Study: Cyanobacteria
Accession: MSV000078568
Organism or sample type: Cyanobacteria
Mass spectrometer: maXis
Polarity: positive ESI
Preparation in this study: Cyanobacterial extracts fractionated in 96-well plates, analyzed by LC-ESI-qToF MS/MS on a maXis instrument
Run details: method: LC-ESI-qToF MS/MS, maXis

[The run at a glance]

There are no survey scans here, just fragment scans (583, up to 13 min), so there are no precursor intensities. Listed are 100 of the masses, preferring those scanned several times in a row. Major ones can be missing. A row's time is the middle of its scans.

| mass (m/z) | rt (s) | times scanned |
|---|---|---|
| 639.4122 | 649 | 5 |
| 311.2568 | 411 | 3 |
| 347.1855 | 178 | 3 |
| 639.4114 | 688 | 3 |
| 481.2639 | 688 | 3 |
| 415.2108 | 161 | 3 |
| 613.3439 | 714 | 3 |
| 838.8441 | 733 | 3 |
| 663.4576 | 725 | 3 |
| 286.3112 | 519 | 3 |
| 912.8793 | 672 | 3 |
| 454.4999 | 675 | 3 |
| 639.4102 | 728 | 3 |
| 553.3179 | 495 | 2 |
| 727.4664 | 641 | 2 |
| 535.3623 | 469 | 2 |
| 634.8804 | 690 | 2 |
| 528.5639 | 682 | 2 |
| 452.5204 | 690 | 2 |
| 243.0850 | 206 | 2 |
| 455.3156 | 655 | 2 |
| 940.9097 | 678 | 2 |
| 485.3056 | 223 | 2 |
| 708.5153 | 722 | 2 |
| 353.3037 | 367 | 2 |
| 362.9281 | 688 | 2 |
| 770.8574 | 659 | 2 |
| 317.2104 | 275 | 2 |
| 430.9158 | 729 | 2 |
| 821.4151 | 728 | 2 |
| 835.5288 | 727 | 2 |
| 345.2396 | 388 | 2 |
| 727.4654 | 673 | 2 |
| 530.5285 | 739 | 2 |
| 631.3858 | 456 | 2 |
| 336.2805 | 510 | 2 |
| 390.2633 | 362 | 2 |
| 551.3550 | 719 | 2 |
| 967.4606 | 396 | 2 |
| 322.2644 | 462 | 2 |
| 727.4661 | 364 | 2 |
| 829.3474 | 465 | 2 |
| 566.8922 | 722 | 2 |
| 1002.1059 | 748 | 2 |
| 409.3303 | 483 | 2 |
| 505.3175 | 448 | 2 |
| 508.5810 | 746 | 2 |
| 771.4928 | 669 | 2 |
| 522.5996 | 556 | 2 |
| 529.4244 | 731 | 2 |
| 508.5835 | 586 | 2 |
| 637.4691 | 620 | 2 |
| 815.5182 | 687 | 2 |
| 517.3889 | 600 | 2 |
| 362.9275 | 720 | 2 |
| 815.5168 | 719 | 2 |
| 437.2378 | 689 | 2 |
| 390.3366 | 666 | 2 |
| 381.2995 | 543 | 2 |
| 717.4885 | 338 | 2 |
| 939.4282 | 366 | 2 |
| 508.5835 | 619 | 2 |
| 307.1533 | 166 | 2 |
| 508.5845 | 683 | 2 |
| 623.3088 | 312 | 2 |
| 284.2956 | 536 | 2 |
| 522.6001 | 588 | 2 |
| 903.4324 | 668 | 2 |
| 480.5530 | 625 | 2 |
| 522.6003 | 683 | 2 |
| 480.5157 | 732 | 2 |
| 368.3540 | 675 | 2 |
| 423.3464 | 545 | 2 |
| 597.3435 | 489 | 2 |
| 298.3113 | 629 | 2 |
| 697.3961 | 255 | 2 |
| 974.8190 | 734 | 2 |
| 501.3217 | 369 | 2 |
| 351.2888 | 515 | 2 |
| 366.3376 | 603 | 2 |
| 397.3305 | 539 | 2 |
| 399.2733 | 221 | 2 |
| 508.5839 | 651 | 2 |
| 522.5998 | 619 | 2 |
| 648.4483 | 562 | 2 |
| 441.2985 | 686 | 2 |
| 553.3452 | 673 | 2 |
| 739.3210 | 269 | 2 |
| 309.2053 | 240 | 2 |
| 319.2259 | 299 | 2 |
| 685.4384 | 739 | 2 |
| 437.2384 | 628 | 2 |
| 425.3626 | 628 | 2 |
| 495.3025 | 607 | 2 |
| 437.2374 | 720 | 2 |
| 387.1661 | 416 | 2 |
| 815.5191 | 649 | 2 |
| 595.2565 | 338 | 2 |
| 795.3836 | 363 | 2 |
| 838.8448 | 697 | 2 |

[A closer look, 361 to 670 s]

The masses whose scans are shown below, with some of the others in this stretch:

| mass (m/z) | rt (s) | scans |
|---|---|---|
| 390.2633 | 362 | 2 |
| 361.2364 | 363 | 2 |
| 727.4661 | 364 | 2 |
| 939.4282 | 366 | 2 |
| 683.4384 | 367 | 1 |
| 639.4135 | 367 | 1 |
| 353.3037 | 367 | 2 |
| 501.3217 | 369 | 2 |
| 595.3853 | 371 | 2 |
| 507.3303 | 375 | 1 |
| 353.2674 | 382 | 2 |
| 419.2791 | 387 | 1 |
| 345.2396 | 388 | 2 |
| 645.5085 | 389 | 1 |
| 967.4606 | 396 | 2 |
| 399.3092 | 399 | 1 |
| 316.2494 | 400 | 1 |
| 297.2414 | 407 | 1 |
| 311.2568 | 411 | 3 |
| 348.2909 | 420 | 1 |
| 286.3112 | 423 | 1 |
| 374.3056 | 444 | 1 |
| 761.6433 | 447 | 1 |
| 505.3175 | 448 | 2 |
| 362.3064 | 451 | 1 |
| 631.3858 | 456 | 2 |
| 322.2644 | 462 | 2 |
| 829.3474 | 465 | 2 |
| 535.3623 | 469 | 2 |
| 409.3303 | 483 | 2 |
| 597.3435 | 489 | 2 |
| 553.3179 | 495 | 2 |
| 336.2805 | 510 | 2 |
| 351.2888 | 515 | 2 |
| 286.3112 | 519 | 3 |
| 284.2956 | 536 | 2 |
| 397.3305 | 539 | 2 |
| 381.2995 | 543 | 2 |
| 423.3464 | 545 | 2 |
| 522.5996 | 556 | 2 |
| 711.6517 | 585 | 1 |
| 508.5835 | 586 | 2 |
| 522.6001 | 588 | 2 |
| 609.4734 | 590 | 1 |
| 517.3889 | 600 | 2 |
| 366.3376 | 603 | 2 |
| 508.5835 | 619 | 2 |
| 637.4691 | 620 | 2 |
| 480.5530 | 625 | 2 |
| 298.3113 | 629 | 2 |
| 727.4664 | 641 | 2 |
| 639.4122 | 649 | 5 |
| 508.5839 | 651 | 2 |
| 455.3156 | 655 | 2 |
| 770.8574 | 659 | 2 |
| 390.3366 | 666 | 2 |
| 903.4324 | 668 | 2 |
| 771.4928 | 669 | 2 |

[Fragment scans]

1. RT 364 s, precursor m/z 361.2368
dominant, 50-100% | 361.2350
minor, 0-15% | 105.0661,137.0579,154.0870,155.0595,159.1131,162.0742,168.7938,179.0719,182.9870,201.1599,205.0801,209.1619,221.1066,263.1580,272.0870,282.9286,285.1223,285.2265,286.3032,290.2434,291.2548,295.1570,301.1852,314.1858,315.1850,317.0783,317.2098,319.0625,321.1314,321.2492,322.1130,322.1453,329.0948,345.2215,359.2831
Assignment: Ion formula probably C22H33O4+. A better scan would help confirm this.

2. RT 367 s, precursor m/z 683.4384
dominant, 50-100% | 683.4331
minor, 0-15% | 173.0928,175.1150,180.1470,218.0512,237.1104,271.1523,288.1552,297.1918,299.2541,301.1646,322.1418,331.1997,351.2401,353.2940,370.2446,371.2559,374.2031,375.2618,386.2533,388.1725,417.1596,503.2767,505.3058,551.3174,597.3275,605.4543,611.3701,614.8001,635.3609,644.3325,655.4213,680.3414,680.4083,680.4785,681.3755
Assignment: Ion formula probably C35H64NaO11+. Another ion of the same compound would help confirm this.
Assigned peaks: 683.4331 = precursor | 611.3701 = C31H56NaO10+ (C4H8O lost) | 597.3275 = C29H50NaO11+ (C6H14 lost) | 551.3174 = C28H48NaO9+ | 505.3058 = C25H45O10+ | 503.2767 = C23H44NaO10+ | 351.2401 = C17H35O7+ | 297.1918 = C13H29O7+ | 173.0928 = C10H14NaO+

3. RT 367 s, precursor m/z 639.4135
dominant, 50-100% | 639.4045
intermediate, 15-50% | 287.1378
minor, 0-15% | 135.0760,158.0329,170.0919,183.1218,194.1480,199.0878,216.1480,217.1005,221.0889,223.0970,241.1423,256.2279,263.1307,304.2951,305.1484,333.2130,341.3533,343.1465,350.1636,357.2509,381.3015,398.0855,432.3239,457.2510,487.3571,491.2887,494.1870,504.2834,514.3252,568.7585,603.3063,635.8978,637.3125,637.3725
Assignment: Ion formula probably C33H60NaO10+. Another ion of the same compound would help confirm this.

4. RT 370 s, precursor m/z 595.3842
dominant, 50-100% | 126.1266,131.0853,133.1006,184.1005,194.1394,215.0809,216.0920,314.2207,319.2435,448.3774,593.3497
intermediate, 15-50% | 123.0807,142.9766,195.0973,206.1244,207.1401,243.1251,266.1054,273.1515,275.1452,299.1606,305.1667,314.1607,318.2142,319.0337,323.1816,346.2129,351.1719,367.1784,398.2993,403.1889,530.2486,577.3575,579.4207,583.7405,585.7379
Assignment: Ion formula probably C31H56NaO9+. Another ion of the same compound would help confirm this.
Assigned peaks: 403.1889 = C17H32NaO9+ | 319.2435 = C24H31+ | 273.1515 = C17H21O3+ | 243.1251 = C12H19O5+ | 207.1401 = C13H19O2+ | 195.0973 = C9H16NaO3+ | 133.1006 = C10H13+ | 131.0853 = C10H11+ | 123.0807 = C8H11O+

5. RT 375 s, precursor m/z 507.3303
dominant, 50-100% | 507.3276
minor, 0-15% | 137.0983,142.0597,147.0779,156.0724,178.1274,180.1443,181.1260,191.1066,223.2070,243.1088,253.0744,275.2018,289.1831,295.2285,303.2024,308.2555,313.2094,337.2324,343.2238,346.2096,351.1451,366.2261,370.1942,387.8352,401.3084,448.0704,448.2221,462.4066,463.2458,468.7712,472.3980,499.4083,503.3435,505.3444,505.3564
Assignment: Ion formula probably C29H47O7+. A better scan would help confirm this.

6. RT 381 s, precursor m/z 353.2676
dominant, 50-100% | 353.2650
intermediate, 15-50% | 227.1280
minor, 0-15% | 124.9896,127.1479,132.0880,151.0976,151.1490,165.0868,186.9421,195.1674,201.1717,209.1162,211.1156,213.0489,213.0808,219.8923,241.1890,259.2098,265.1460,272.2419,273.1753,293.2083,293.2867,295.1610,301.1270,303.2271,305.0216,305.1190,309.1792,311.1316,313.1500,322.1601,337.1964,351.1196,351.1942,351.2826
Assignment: Ion formula probably C21H37O4+. A better scan would help confirm this.

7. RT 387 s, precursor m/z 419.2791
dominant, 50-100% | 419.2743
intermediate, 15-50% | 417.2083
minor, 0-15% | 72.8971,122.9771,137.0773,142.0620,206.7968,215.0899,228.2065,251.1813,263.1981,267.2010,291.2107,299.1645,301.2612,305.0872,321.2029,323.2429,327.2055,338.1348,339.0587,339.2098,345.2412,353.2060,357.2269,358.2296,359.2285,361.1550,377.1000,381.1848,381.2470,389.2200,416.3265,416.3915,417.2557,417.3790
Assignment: Ion formula probably C23H40NaO5+. Another ion of the same compound would help confirm this.

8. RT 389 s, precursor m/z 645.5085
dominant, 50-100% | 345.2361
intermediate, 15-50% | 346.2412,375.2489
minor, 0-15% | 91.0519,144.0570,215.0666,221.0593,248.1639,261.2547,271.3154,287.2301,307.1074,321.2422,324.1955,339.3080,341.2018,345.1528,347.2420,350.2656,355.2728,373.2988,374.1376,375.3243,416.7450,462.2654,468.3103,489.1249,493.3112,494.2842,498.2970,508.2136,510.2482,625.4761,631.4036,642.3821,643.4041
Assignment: Ion formula probably C40H69O6+. Much of the strong signal is not assigned to this ion.

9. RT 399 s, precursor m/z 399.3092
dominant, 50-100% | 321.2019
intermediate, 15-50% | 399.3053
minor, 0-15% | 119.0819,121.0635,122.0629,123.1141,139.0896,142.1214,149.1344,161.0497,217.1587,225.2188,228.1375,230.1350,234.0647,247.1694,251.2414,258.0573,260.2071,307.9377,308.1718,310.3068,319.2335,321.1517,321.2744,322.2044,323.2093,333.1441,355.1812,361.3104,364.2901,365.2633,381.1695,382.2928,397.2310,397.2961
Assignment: Ion formula probably C21H44NaO5+. Another ion of the same compound would help confirm this. Much of the strong signal is not assigned to this ion.

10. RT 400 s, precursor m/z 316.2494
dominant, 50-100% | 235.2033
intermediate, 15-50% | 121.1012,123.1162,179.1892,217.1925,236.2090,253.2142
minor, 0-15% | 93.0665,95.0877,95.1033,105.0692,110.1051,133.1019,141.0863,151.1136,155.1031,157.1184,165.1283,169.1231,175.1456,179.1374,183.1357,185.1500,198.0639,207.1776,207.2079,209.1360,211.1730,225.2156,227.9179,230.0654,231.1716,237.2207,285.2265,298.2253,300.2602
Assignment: Ion formula probably C17H34NO4+.
Assigned peaks: 253.2142 = C16H29O2+ (CH5NO2 lost) | 237.2207 = C16H29O+ (CH5NO3 lost) | 235.2033 = C16H27O+ | 231.1716 = C16H23O+ | 217.1925 = C16H25+ | 183.1357 = C11H19O2+ | 169.1231 = C10H17O2+ | 165.1283 = C11H17O+ | 133.1019 = C10H13+ | 123.1162 = C9H15+ | 121.1012 = C9H13+ | 105.0692 = C8H9+

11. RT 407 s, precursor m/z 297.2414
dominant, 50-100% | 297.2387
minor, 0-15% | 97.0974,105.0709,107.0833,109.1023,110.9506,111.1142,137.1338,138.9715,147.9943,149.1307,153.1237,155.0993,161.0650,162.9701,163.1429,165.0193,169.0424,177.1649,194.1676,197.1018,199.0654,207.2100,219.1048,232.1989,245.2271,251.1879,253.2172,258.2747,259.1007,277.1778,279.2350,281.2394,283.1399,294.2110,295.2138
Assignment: Ion formula probably C18H33O3+. A better scan would help confirm this.

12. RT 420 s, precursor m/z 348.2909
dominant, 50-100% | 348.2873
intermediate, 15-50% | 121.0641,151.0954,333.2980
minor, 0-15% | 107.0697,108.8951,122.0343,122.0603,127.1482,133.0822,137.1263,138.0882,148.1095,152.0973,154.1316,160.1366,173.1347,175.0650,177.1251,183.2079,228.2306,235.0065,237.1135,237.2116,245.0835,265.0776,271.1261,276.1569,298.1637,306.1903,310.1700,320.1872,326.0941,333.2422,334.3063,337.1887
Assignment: Ion formula probably C22H38NO2+. A better scan would help confirm this.

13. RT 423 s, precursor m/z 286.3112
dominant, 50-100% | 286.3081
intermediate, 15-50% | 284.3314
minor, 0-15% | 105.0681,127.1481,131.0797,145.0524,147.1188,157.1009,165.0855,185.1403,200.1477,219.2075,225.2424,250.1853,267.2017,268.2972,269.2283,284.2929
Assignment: Ion formula C18H40NO+; adduct and structure open. A better scan would help confirm this.

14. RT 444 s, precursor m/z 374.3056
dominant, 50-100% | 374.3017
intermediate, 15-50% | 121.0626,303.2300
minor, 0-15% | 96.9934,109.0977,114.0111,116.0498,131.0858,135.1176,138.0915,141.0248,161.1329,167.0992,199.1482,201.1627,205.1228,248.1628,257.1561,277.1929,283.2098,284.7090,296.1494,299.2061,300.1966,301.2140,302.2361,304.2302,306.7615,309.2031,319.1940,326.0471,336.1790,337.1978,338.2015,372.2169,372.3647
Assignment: Ion formula probably C24H40NO2+. A better scan would help confirm this.

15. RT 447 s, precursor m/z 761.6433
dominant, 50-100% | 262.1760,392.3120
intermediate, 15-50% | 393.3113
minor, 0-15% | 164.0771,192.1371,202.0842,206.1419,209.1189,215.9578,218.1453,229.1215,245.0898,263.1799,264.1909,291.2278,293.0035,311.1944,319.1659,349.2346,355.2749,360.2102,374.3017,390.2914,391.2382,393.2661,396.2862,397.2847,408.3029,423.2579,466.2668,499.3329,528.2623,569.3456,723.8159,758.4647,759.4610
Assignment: Ion formula probably C44H86N2NaO6+. A better scan would help confirm this.
Assigned peaks: 264.1909 = C14H27NNaO2+ | 262.1760 = C14H25NNaO2+

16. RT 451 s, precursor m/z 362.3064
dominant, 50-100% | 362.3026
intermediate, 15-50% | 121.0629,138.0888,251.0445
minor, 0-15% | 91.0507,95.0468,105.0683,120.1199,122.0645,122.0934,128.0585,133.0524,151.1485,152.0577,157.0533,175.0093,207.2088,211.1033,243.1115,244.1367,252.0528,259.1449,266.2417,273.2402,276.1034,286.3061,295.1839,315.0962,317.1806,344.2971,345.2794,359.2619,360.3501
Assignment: Ion formula probably C23H40NO2+.

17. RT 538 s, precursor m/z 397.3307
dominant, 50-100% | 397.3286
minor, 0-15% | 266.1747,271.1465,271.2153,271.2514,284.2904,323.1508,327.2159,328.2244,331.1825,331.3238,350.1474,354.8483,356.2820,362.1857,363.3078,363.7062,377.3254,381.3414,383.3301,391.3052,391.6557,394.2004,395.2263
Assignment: Ion formula probably C24H45O4+. Another ion of the same compound would help confirm this.

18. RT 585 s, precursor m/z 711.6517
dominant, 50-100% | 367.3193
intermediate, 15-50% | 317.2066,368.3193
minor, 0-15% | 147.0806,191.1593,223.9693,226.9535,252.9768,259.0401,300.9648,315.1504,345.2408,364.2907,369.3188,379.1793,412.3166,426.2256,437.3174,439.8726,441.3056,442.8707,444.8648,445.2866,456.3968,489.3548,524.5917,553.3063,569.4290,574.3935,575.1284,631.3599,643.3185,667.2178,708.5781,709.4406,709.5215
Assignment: Ion formula probably C42H88NaO6+. A better scan would help confirm this.

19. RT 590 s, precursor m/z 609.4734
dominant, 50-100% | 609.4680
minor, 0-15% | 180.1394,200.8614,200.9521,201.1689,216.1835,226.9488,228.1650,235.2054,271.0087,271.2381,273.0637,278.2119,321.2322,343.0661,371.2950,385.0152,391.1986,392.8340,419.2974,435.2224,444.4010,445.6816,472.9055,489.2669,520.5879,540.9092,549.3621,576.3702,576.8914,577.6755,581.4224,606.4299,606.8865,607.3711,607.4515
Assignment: Ion formula probably C32H66NO9+. The selected precursor is its M+1 isotope peak.

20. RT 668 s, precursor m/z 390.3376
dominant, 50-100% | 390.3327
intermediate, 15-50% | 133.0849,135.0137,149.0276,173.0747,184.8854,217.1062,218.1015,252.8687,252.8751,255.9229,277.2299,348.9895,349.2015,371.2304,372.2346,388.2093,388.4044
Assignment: Ion formula probably C23H45NNaO2+. Another ion of the same compound would help confirm this. Much of the strong signal is not assigned to this ion.

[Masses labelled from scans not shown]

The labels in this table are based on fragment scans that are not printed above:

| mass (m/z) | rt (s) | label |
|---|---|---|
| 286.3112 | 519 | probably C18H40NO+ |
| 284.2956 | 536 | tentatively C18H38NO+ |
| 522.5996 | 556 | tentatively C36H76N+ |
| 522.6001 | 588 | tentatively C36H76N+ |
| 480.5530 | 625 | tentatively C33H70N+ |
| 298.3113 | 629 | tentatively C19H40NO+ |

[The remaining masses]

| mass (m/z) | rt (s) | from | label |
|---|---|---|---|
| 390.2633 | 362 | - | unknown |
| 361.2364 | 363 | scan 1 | tentatively C22H33O4+ |
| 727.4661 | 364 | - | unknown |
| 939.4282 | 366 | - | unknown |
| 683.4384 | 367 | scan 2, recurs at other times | tentatively C35H64NaO11+ (perhaps background, or a peak's tail) |
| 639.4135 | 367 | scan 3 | tentatively C33H60NaO10+ |
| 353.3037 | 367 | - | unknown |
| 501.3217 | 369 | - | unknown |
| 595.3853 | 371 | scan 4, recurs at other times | tentatively C31H56NaO9+ (perhaps background, or a peak's tail) |
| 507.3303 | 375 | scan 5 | tentatively C29H47O7+ |
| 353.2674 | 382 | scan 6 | tentatively C21H37O4+ |
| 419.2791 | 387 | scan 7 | tentatively C23H40NaO5+ |
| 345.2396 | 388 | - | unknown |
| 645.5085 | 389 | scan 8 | tentatively C40H69O6+ (the spectrum may be mixed) |
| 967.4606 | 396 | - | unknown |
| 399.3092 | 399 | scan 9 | tentatively C21H44NaO5+ (the spectrum may be mixed) |
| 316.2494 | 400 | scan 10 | tentatively C17H34NO4+ |
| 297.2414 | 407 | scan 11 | tentatively C18H33O3+ |
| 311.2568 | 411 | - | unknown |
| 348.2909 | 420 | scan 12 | tentatively C22H38NO2+ |
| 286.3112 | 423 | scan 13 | probably C18H40NO+ |
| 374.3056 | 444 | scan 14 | tentatively C24H40NO2+ |
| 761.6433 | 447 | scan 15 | tentatively C44H86N2NaO6+ |
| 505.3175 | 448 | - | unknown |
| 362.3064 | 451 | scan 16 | tentatively C23H40NO2+ |
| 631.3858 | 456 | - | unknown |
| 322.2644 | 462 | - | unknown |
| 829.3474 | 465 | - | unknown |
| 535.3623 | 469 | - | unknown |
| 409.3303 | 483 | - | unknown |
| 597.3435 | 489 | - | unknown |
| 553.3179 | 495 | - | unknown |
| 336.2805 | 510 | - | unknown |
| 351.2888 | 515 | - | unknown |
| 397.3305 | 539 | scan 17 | tentatively C24H45O4+ |
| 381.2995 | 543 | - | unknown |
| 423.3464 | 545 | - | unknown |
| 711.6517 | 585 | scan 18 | tentatively C42H88NaO6+ |
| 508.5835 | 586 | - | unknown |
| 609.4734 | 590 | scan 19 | perhaps an isotope peak of C32H66NO9+ |
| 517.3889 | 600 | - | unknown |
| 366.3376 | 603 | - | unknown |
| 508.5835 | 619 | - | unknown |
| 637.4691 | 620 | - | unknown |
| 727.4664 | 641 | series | probably a PEG-type polymer or detergent, in a series 44.026 Da apart in neutral mass |
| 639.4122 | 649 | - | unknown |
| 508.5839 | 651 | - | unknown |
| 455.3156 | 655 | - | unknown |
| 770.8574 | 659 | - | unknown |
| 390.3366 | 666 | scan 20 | tentatively C23H45NNaO2+ (the spectrum may be mixed) |
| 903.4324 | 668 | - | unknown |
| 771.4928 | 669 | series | probably a PEG-type polymer or detergent, in a series 44.026 Da apart in neutral mass |